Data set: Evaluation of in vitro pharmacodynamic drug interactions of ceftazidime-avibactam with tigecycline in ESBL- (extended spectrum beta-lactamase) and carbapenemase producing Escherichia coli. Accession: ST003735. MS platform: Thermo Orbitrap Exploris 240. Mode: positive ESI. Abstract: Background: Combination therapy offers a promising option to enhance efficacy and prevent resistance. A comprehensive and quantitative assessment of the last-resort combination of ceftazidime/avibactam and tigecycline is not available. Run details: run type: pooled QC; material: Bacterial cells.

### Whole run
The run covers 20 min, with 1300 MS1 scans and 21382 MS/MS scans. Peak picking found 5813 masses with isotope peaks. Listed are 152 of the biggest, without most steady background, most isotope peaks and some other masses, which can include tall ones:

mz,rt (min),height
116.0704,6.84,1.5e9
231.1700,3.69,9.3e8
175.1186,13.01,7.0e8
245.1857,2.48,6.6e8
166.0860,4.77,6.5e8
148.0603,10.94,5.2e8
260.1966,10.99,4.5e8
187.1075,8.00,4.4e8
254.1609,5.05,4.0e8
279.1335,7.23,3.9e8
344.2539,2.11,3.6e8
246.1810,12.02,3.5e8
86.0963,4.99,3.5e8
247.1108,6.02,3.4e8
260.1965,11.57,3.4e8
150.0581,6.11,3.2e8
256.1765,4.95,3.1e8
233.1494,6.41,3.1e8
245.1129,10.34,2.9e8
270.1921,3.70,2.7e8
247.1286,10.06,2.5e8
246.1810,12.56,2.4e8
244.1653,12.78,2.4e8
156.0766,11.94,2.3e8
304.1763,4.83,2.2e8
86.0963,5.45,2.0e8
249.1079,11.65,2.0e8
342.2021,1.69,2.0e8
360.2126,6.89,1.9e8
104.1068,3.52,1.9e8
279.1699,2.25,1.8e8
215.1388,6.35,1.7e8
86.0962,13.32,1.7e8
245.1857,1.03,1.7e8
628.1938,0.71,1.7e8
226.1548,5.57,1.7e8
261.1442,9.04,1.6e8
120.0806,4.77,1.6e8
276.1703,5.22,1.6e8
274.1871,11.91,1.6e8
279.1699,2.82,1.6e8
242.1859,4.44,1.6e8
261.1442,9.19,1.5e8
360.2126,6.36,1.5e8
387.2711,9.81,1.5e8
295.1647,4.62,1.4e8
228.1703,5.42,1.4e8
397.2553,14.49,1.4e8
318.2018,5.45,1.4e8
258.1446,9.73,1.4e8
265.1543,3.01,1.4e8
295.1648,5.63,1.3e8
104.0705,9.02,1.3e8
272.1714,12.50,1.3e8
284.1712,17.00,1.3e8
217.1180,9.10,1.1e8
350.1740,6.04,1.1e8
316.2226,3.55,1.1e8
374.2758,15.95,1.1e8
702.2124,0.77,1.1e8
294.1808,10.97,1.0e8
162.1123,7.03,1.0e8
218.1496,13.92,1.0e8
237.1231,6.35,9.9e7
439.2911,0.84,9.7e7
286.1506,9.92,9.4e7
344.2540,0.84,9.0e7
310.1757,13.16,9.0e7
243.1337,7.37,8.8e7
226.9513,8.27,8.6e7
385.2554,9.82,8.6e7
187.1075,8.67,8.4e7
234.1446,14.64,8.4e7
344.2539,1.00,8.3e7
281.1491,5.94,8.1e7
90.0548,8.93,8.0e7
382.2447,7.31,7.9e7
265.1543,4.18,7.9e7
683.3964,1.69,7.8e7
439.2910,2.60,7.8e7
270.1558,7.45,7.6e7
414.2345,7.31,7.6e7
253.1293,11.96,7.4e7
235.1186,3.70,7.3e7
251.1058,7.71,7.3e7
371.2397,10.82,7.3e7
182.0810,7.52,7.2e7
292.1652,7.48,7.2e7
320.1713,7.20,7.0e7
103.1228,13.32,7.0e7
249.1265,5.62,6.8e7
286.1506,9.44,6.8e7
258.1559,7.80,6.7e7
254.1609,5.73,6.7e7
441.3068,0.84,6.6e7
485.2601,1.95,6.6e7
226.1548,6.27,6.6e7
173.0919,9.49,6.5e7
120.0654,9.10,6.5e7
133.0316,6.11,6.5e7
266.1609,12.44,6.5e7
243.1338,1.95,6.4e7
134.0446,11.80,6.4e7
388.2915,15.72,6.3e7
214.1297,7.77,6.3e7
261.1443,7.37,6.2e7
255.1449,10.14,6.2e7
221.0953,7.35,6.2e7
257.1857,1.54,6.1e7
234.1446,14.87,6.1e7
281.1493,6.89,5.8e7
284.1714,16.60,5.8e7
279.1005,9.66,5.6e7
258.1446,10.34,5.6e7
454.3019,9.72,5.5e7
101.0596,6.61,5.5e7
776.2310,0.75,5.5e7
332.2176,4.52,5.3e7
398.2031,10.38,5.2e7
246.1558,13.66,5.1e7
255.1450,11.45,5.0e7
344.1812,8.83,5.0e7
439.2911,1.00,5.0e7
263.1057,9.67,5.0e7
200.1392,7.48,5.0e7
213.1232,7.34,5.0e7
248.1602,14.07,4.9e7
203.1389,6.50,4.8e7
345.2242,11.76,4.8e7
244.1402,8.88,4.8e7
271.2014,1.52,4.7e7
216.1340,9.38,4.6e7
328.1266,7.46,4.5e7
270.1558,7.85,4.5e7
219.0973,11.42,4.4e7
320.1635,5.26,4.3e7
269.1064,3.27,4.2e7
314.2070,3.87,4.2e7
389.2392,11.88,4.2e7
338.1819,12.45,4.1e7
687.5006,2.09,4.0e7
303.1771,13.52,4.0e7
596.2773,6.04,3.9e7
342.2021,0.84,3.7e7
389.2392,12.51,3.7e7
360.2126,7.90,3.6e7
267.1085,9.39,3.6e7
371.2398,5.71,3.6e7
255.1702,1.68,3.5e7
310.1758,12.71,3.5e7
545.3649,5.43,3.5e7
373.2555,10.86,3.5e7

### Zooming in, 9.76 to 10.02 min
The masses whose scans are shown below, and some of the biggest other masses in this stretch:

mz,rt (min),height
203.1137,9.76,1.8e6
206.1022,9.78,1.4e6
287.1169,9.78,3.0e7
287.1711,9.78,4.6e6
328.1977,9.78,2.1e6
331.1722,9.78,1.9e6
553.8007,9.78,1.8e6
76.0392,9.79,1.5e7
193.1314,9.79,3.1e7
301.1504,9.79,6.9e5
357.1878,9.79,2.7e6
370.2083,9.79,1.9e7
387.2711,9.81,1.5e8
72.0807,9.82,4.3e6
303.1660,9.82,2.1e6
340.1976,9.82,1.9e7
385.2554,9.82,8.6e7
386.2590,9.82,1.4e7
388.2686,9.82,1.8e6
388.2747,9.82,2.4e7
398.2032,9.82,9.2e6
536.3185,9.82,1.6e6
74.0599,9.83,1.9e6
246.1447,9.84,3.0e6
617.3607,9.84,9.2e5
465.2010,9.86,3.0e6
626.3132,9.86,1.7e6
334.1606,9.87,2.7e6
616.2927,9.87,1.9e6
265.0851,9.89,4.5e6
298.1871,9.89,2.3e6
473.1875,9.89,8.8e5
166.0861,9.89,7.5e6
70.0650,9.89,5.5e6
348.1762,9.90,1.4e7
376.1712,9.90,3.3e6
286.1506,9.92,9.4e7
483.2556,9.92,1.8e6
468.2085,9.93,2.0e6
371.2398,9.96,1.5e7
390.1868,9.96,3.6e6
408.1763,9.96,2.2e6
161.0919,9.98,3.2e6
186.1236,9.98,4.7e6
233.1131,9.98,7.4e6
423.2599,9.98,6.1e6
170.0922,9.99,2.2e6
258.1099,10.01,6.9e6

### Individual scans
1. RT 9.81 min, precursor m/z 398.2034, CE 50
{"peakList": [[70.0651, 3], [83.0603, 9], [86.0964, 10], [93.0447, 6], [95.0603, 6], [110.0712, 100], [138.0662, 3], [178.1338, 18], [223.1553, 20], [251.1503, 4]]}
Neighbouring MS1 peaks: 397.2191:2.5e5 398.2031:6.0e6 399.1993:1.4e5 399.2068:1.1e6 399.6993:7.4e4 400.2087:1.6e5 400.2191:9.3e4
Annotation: [M+H]+ of C17H27N5O6; a weak lead is CCC(C)C(NC(=O)C(N)Cc1cnc[nH]1)C(=O)NC(CCC(=O)O)C(=O)O or something close to it. Confidence 0.52. Likely class: Polypeptides.
Fragment ions:
223.1553: C11H19N4O+ loss of C6H9NO5
178.1338: C10H16N3+
110.0712: C5H8N3+
95.0603: C5H7N2+
93.0447: C5H5N2+
86.0964: C5H12N+
83.0603: C4H7N2+
Structure candidates for C17H27N5O6 [M+H]+, most likely first:
0.40 CCC(C)C(NC(=O)C(N)Cc1cnc[nH]1)C(=O)NC(CCC(=O)O)C(=O)O
0.08 CC(C)CC(NC(=O)C(N)Cc1cnc[nH]1)C(=O)NC(CCC(=O)O)C(=O)O
0.52 none of these

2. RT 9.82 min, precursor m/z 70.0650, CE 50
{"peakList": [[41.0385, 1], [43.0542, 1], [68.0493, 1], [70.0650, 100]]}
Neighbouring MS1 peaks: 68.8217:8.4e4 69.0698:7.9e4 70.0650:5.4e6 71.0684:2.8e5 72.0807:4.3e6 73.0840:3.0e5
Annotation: The ion is C4H8N+. Confidence 0.99.
Fragment ions:
70.0650: C4H8N+ precursor
43.0542: C3H7+ loss of HCN
41.0385: C3H5+ loss of CH3N

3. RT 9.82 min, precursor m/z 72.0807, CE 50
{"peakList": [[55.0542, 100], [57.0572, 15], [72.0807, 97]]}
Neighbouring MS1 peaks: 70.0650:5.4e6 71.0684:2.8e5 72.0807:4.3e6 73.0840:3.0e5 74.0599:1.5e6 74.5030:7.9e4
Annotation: The ion is C4H10N+. Possibly formed in the source. Confidence 1.00.
Fragment ions:
72.0807: C4H10N+ precursor
55.0542: C4H7+ loss of NH3

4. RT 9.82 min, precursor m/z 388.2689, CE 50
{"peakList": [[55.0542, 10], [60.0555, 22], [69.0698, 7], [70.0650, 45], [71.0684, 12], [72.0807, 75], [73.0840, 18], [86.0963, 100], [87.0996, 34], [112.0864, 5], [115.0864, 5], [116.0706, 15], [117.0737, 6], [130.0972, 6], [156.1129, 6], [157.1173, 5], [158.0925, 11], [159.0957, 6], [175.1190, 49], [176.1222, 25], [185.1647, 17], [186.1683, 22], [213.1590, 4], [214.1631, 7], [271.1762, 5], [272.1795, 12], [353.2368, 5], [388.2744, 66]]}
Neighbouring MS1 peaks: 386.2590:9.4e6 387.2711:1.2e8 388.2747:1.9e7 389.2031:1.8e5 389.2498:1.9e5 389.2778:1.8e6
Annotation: Small ions: 158.0925 C6H12N3O2+, 156.1129 C7H14N3O+, 130.0972 C5H12N3O+, 116.0706 C5H10NO2+, 115.0864 C5H11N2O+, 112.0864 C5H10N3+, 86.0963 C5H12N+, 72.0807 C4H10N+, 70.0650 C4H8N+, 69.0698 C5H9+, 55.0542 C4H7+. Formula: undetermined. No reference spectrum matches. The spectrum may be mixed.

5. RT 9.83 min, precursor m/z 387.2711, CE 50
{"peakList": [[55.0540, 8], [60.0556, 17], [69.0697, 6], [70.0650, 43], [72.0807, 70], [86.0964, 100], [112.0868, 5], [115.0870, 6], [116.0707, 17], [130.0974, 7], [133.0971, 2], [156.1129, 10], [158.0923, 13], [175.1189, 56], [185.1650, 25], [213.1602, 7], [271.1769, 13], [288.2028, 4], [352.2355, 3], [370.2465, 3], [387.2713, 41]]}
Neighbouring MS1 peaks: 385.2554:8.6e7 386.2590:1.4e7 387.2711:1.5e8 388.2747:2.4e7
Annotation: [M+H]+ of C17H34N6O4; a weak lead is VIR, CCC(C)C(NC(=O)C(N)C(C)C)C(=O)NC(CCCN=C(N)N)C(=O)O or something close to it. Confidence 0.52. Likely class: Polypeptides.
Fragment ions:
387.2713: C17H35N6O4+ precursor
271.1769: C12H23N4O3+ loss of C5H12N2O
213.1602: C11H21N2O2+ loss of C6H14N4O2
185.1650: C10H21N2O+
175.1189: C6H15N4O2+
158.0923: C6H12N3O2+
156.1129: C7H14N3O+
130.0974: C5H12N3O+
116.0707: C5H10NO2+
115.0870: C5H11N2O+
112.0868: C5H10N3+
86.0964: C5H12N+
72.0807: C4H10N+
70.0650: C4H8N+
69.0697: C5H9+
55.0540: C4H7+
Structure candidates for C17H34N6O4 [M+H]+, most likely first:
0.18 VIR, CCC(C)C(NC(=O)C(N)C(C)C)C(=O)NC(CCCN=C(N)N)C(=O)O
0.10 valylleucylarginine, CC(C)CC(NC(=O)C(N)C(C)C)C(=O)NC(CCCN=C(N)N)C(=O)O
0.72 none of these

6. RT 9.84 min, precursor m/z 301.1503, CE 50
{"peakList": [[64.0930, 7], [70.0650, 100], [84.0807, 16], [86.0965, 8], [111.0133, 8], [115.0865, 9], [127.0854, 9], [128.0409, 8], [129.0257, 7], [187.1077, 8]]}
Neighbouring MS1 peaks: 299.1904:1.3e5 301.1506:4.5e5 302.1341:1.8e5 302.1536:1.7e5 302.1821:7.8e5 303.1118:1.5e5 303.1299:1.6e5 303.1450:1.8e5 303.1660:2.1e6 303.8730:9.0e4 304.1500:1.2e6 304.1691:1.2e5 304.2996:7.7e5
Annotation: Small ions: 115.0865 C5H11N2O+, 86.0965 C5H12N+, 84.0807 C5H10N+, 70.0650 C4H8N+. Formula: undetermined. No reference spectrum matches.

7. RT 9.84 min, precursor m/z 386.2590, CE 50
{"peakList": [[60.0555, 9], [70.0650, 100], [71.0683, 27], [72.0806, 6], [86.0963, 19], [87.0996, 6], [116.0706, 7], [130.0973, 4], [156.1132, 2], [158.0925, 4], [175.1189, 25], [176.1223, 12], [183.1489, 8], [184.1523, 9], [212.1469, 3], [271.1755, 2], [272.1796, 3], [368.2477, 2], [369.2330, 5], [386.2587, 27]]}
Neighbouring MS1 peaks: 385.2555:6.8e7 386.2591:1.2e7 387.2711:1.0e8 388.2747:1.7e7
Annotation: Likely formula C17H32N6O4 ([M+H]+, ion C17H33N6O4+). Confidence 0.92. Likely class: Polypeptides. The selected precursor is its M+1 isotope peak.

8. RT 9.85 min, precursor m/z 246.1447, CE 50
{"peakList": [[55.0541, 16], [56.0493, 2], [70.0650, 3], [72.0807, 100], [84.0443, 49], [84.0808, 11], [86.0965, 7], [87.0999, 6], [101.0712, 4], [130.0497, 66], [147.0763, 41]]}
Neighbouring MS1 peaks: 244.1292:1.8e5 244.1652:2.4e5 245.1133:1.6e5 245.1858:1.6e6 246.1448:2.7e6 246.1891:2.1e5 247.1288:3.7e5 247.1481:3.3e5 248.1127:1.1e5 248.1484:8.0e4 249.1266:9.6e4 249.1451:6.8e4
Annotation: [M+H]+ of C10H19N3O4; a weak lead is H-Val-Gln-OH, CC(C)C(N)C(=O)NC(CCC(N)=O)C(=O)O or something close to it. Confidence 0.62. Likely class: Carboxylic acids and derivatives.
Fragment ions:
147.0763: C5H11N2O3+ loss of C5H9NO
130.0497: C5H8NO3+ loss of C5H12N2O
101.0712: C4H9N2O+ loss of C6H11NO3
86.0965: C5H12N+ loss of C5H8N2O4
84.0808: C5H10N+ loss of C5H10N2O4
84.0443: C4H6NO+ loss of C6H14N2O3
72.0807: C4H10N+ loss of C6H10N2O4
55.0541: C4H7+ loss of C6H13N3O4

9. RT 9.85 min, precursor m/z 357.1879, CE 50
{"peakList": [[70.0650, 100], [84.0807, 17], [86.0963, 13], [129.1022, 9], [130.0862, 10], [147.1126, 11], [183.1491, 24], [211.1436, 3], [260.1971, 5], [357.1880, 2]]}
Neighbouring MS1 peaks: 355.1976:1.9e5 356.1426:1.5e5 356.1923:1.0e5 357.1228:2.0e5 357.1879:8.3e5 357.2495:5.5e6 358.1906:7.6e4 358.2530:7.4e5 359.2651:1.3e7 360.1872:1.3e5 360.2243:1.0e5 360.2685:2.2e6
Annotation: Tentative composition C14H25N6O5+. Confidence 0.69. The spectrum may be mixed.
Fragment ions:
357.1880: C14H25N6O5+ precursor
183.1491: C10H19N2O+ loss of C4H6N4O4
147.1126: C6H15N2O2+
130.0862: C6H12NO2+
129.1022: C6H13N2O+
86.0963: C5H12N+
84.0807: C5H10N+
70.0650: C4H8N+
Structure candidates for C14H24N6O5 [M+H]+, most likely first:
0.25 PyroGlu-Ala-Arg, CC(NC(=O)C1CCC(=O)N1)C(=O)NC(CCCN=C(N)N)C(=O)O
0.75 none of these

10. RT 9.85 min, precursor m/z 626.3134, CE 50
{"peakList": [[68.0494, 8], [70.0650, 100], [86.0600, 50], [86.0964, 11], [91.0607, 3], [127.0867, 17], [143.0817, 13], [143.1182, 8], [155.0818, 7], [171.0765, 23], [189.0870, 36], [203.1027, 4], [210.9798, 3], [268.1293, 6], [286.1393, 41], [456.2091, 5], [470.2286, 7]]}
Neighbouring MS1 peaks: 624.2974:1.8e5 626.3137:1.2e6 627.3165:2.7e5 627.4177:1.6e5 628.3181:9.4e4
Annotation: Likely formula C27H43N7O10 ([M+H]+, ion C27H44N7O10+). Confidence 0.85. Likely class: Polypeptides.
Fragment ions:
470.2286: C25H32N3O6+
456.2091: C19H30N5O8+ loss of C8H14N2O2
286.1393: C12H20N3O5+
203.1027: C8H15N2O4+
189.0870: C7H13N2O4+
171.0765: C7H11N2O3+
155.0818: C7H11N2O2+
143.1182: C7H15N2O+
143.0817: C6H11N2O2+
127.0867: C6H11N2O+
86.0964: C5H12N+
86.0600: C4H8NO+
70.0650: C4H8N+
68.0494: C4H6N+

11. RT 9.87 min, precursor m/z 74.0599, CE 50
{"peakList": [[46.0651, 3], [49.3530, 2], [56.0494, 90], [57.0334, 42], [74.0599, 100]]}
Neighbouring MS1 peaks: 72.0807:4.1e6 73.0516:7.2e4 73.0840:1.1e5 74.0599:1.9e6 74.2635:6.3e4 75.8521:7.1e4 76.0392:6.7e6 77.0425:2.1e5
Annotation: Likely formula C3H7NO ([M+H]+, ion C3H8NO+). Confidence 0.89.
Fragment ions:
74.0599: C3H8NO+ precursor
57.0334: C3H5O+ loss of NH3
56.0494: C3H6N+ loss of H2O
Structure candidates for C3H7NO [M+H]+, most likely first:
0.39 Aminoacetone, CC(=O)CN
0.09 Propanamide, CCC(N)=O
0.03 2-aminoprop-2-en-1-ol, C=C(N)CO
0.49 none of these

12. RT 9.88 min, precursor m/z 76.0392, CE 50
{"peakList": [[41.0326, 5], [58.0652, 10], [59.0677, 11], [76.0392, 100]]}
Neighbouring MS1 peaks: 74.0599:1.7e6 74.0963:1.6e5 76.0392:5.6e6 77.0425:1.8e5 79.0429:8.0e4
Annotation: Tentative composition C2H6NO2+.

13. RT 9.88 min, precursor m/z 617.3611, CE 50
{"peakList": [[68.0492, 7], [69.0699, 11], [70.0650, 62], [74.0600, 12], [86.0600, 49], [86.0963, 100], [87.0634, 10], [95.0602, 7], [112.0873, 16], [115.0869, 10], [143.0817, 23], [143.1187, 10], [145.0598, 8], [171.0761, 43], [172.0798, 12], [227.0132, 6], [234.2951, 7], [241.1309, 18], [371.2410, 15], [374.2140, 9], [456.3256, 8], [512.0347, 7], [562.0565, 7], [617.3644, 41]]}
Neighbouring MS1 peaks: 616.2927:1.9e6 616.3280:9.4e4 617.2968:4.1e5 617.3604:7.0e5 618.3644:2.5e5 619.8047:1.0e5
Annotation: Likely formula C26H48N8O9 ([M+H]+, ion C26H49N8O9+). Confidence 0.85.
Fragment ions:
617.3644: C26H49N8O9+ precursor
371.2410: C18H33N3O5+•
241.1309: C12H19NO4+•
171.0761: C7H11N2O3+
145.0598: C5H9N2O3+
143.1187: C7H15N2O+
143.0817: C6H11N2O2+
115.0869: C5H11N2O+
112.0873: C5H10N3+
95.0602: C5H7N2+
86.0963: C5H12N+
86.0600: C4H8NO+
74.0600: C3H8NO+
70.0650: C4H8N+
69.0699: C5H9+
68.0492: C4H6N+

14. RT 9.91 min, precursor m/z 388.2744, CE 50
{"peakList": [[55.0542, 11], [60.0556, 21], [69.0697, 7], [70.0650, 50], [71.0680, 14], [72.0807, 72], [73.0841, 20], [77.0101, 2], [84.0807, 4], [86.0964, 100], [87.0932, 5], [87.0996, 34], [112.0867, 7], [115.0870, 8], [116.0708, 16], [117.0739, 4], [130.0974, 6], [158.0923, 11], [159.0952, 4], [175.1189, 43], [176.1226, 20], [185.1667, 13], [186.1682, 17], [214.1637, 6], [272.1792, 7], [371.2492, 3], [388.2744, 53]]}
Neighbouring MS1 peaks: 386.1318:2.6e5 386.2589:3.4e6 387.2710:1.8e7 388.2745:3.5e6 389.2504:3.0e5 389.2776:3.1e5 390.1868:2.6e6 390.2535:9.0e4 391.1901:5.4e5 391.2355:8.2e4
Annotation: [M+H]+ of C17H34N6O4; a weak lead is VIR, CCC(C)C(NC(=O)C(N)C(C)C)C(=O)NC(CCCN=C(N)N)C(=O)O or something close to it. Confidence 0.52. Likely class: Polypeptides. The selected precursor is its M+1 isotope peak.

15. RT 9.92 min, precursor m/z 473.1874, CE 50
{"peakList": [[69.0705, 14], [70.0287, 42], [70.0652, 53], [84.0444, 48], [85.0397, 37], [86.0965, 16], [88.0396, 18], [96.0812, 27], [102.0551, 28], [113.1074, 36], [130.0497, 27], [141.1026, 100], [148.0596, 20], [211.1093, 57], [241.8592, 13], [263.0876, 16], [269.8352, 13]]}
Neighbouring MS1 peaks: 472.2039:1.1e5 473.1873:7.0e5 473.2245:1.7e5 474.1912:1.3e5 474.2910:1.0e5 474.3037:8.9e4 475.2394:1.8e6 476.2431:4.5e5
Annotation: Small ions: 141.1026 C7H13N2O+, 130.0497 C5H8NO3+, 113.1074 C6H13N2+, 102.0551 C4H8NO2+, 96.0812 C6H10N+, 88.0396 C3H6NO2+, 86.0965 C5H12N+, 85.0397 C3H5N2O+, 84.0444 C4H6NO+, 70.0652 C4H8N+, 70.0287 C3H4NO+. Ranked ion formulas (unconfirmed): C16H31N6NaO7P+, score 0.15. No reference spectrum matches.

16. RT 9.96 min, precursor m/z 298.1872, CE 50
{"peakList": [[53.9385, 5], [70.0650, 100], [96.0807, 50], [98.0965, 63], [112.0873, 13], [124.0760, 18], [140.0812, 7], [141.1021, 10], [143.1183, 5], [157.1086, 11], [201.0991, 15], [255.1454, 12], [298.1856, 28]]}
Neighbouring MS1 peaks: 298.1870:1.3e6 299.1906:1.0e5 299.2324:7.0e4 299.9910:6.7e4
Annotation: The ion is C13H24N5O3+. Confidence 0.97. Likely class: Carboxylic acids and derivatives.
Fragment ions:
298.1856: C13H24N5O3+ precursor
255.1454: C11H19N4O3+ loss of C2H5N
157.1086: C6H13N4O+ loss of C7H11NO2
143.1183: C7H15N2O+ loss of C6H9N3O2
141.1021: C7H13N2O+ loss of C6H11N3O2
140.0812: C6H10N3O+ loss of C7H14N2O2
124.0760: C7H10NO+ loss of C6H14N4O2
112.0873: C5H10N3+ loss of C8H14N2O3
98.0965: C6H12N+
96.0807: C6H10N+
70.0650: C4H8N+

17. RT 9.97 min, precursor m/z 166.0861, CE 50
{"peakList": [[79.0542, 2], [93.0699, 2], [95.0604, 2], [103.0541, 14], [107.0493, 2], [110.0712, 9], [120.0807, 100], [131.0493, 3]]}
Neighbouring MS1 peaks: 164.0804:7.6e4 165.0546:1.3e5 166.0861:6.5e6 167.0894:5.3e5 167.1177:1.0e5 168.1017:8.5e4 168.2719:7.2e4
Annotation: Likely formula C9H11NO2 ([M+H]+, ion C9H12NO2+). Confidence 1.00. Likely class: Carboxylic acids and derivatives.
Fragment ions:
120.0807: C8H10N+ loss of CH2O2
103.0541: C8H7+ loss of CH5NO2
Structure candidates for C9H11NO2 [M+H]+, most likely first:
0.37 Phenylalanine, NC(Cc1ccccc1)C(=O)O
0.63 none of these

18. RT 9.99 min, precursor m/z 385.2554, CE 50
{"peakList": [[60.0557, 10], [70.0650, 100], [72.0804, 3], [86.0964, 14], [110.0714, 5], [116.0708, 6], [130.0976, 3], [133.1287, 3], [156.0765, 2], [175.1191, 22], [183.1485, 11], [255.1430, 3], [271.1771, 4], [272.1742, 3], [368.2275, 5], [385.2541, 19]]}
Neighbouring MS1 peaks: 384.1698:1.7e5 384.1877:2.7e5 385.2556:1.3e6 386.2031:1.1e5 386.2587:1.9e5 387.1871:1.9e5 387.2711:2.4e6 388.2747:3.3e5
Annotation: Likely formula C17H32N6O4 ([M+H]+, ion C17H33N6O4+). Confidence 0.99. Likely class: Polypeptides.
Fragment ions:
385.2541: C17H33N6O4+ precursor
183.1485: C10H19N2O+
175.1191: C6H15N4O2+
116.0708: C5H10NO2+
110.0714: C5H8N3+
86.0964: C5H12N+
70.0650: C4H8N+
Structure candidates for C17H32N6O4 [M+H]+, most likely first:
0.34 prolylisoleucylarginine, CCC(C)C(NC(=O)C1CCCN1)C(=O)NC(CCCN=C(N)N)C(=O)O
0.05 Pro-Leu-Arg, CC(C)CC(NC(=O)C1CCCN1)C(=O)NC(CCCN=C(N)N)C(=O)O
0.61 none of these

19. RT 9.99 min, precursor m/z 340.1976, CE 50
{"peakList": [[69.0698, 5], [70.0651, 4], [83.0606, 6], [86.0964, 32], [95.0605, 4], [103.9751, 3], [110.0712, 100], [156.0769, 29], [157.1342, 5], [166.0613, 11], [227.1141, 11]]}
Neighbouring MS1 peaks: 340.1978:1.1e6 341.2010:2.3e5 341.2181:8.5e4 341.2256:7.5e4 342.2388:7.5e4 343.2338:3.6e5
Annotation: Likely formula C15H25N5O4 ([M+H]+, ion C15H26N5O4+). Confidence 0.98. Likely class: Polypeptides.
Fragment ions:
227.1141: C9H15N4O3+ loss of C6H11NO
166.0613: C7H8N3O2+ loss of C8H18N2O2
157.1342: C8H17N2O+ loss of C7H9N3O3
156.0769: C6H10N3O2+ loss of C9H16N2O2
110.0712: C5H8N3+
86.0964: C5H12N+
83.0606: C4H7N2+
70.0651: C4H8N+
69.0698: C5H9+
Structure candidates for C15H25N5O4 [M+H]+, most likely first:
0.46 CCC(C)C(NC(=O)C(C)N)C(=O)NC(Cc1cnc[nH]1)C(=O)O
0.05 CC(C)CC(NC(=O)C(C)N)C(=O)NC(Cc1cnc[nH]1)C(=O)O
0.49 none of these

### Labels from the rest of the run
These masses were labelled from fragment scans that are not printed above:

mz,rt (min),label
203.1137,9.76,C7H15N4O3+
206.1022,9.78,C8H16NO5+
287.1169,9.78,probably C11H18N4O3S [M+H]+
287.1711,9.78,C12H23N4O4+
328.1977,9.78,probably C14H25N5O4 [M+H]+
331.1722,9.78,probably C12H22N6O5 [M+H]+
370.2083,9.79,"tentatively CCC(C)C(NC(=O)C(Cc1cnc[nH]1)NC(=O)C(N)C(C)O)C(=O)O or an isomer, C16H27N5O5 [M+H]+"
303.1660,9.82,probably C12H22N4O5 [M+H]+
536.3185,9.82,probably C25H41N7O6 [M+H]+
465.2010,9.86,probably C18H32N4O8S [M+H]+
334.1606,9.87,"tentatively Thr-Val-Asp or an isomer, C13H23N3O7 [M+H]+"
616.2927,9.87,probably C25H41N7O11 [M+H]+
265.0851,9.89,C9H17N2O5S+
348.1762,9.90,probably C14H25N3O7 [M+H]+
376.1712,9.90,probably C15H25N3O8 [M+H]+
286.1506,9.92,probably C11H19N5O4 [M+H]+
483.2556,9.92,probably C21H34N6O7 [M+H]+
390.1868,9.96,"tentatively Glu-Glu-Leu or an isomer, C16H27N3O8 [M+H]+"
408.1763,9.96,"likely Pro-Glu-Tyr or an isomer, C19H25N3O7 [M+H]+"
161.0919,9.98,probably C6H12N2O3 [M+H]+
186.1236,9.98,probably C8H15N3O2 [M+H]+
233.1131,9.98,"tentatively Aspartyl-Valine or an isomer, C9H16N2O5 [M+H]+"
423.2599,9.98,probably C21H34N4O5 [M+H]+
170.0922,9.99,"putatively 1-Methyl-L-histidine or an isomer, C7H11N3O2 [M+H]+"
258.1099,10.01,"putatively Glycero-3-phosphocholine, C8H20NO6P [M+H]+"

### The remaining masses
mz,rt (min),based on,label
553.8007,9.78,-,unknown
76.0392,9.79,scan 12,tentatively C2H6NO2+
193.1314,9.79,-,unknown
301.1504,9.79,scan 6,unknown
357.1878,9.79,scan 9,tentatively C14H25N6O5+ (the spectrum may be mixed)
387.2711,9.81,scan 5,"tentatively VIR or an isomer, C17H34N6O4 [M+H]+"
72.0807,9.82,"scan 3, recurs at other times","C4H10N+ (perhaps background, or a peak's tail)"
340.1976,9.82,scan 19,probably C15H25N5O4 [M+H]+
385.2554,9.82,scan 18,probably C17H32N6O4 [M+H]+
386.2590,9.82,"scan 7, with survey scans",probably an isotope peak of 385.2554
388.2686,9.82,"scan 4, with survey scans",probably an isotope peak of 387.2711
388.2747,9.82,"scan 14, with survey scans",probably an isotope peak of 387.2711
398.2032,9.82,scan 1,"tentatively CCC(C)C(NC(=O)C(N)Cc1cnc[nH]1)C(=O)NC(CCC(=O)O)C(=O)O or an isomer, C17H27N5O6 [M+H]+"
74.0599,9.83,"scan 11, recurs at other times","probably C3H7NO [M+H]+ (perhaps background, or a peak's tail)"
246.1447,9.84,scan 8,"tentatively H-Val-Gln-OH or an isomer, C10H19N3O4 [M+H]+"
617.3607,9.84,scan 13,probably C26H48N8O9 [M+H]+
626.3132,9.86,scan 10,probably C27H43N7O10 [M+H]+
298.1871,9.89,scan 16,C13H24N5O3+
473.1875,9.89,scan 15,unknown
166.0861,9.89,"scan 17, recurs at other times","probably C9H11NO2 [M+H]+ (perhaps background, or a peak's tail)"
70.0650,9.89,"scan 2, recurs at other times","C4H8N+ (perhaps background, or a peak's tail)"
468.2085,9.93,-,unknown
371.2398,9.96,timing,probably [2M+H]+ of the molecule that gives 186.1236 (C8H15N3O2)

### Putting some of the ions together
- At 9.98 min, 2 masses probably come from one molecule, C8H15N3O2: 186.1236 [M+H]+ and 371.2398 [2M+H]+.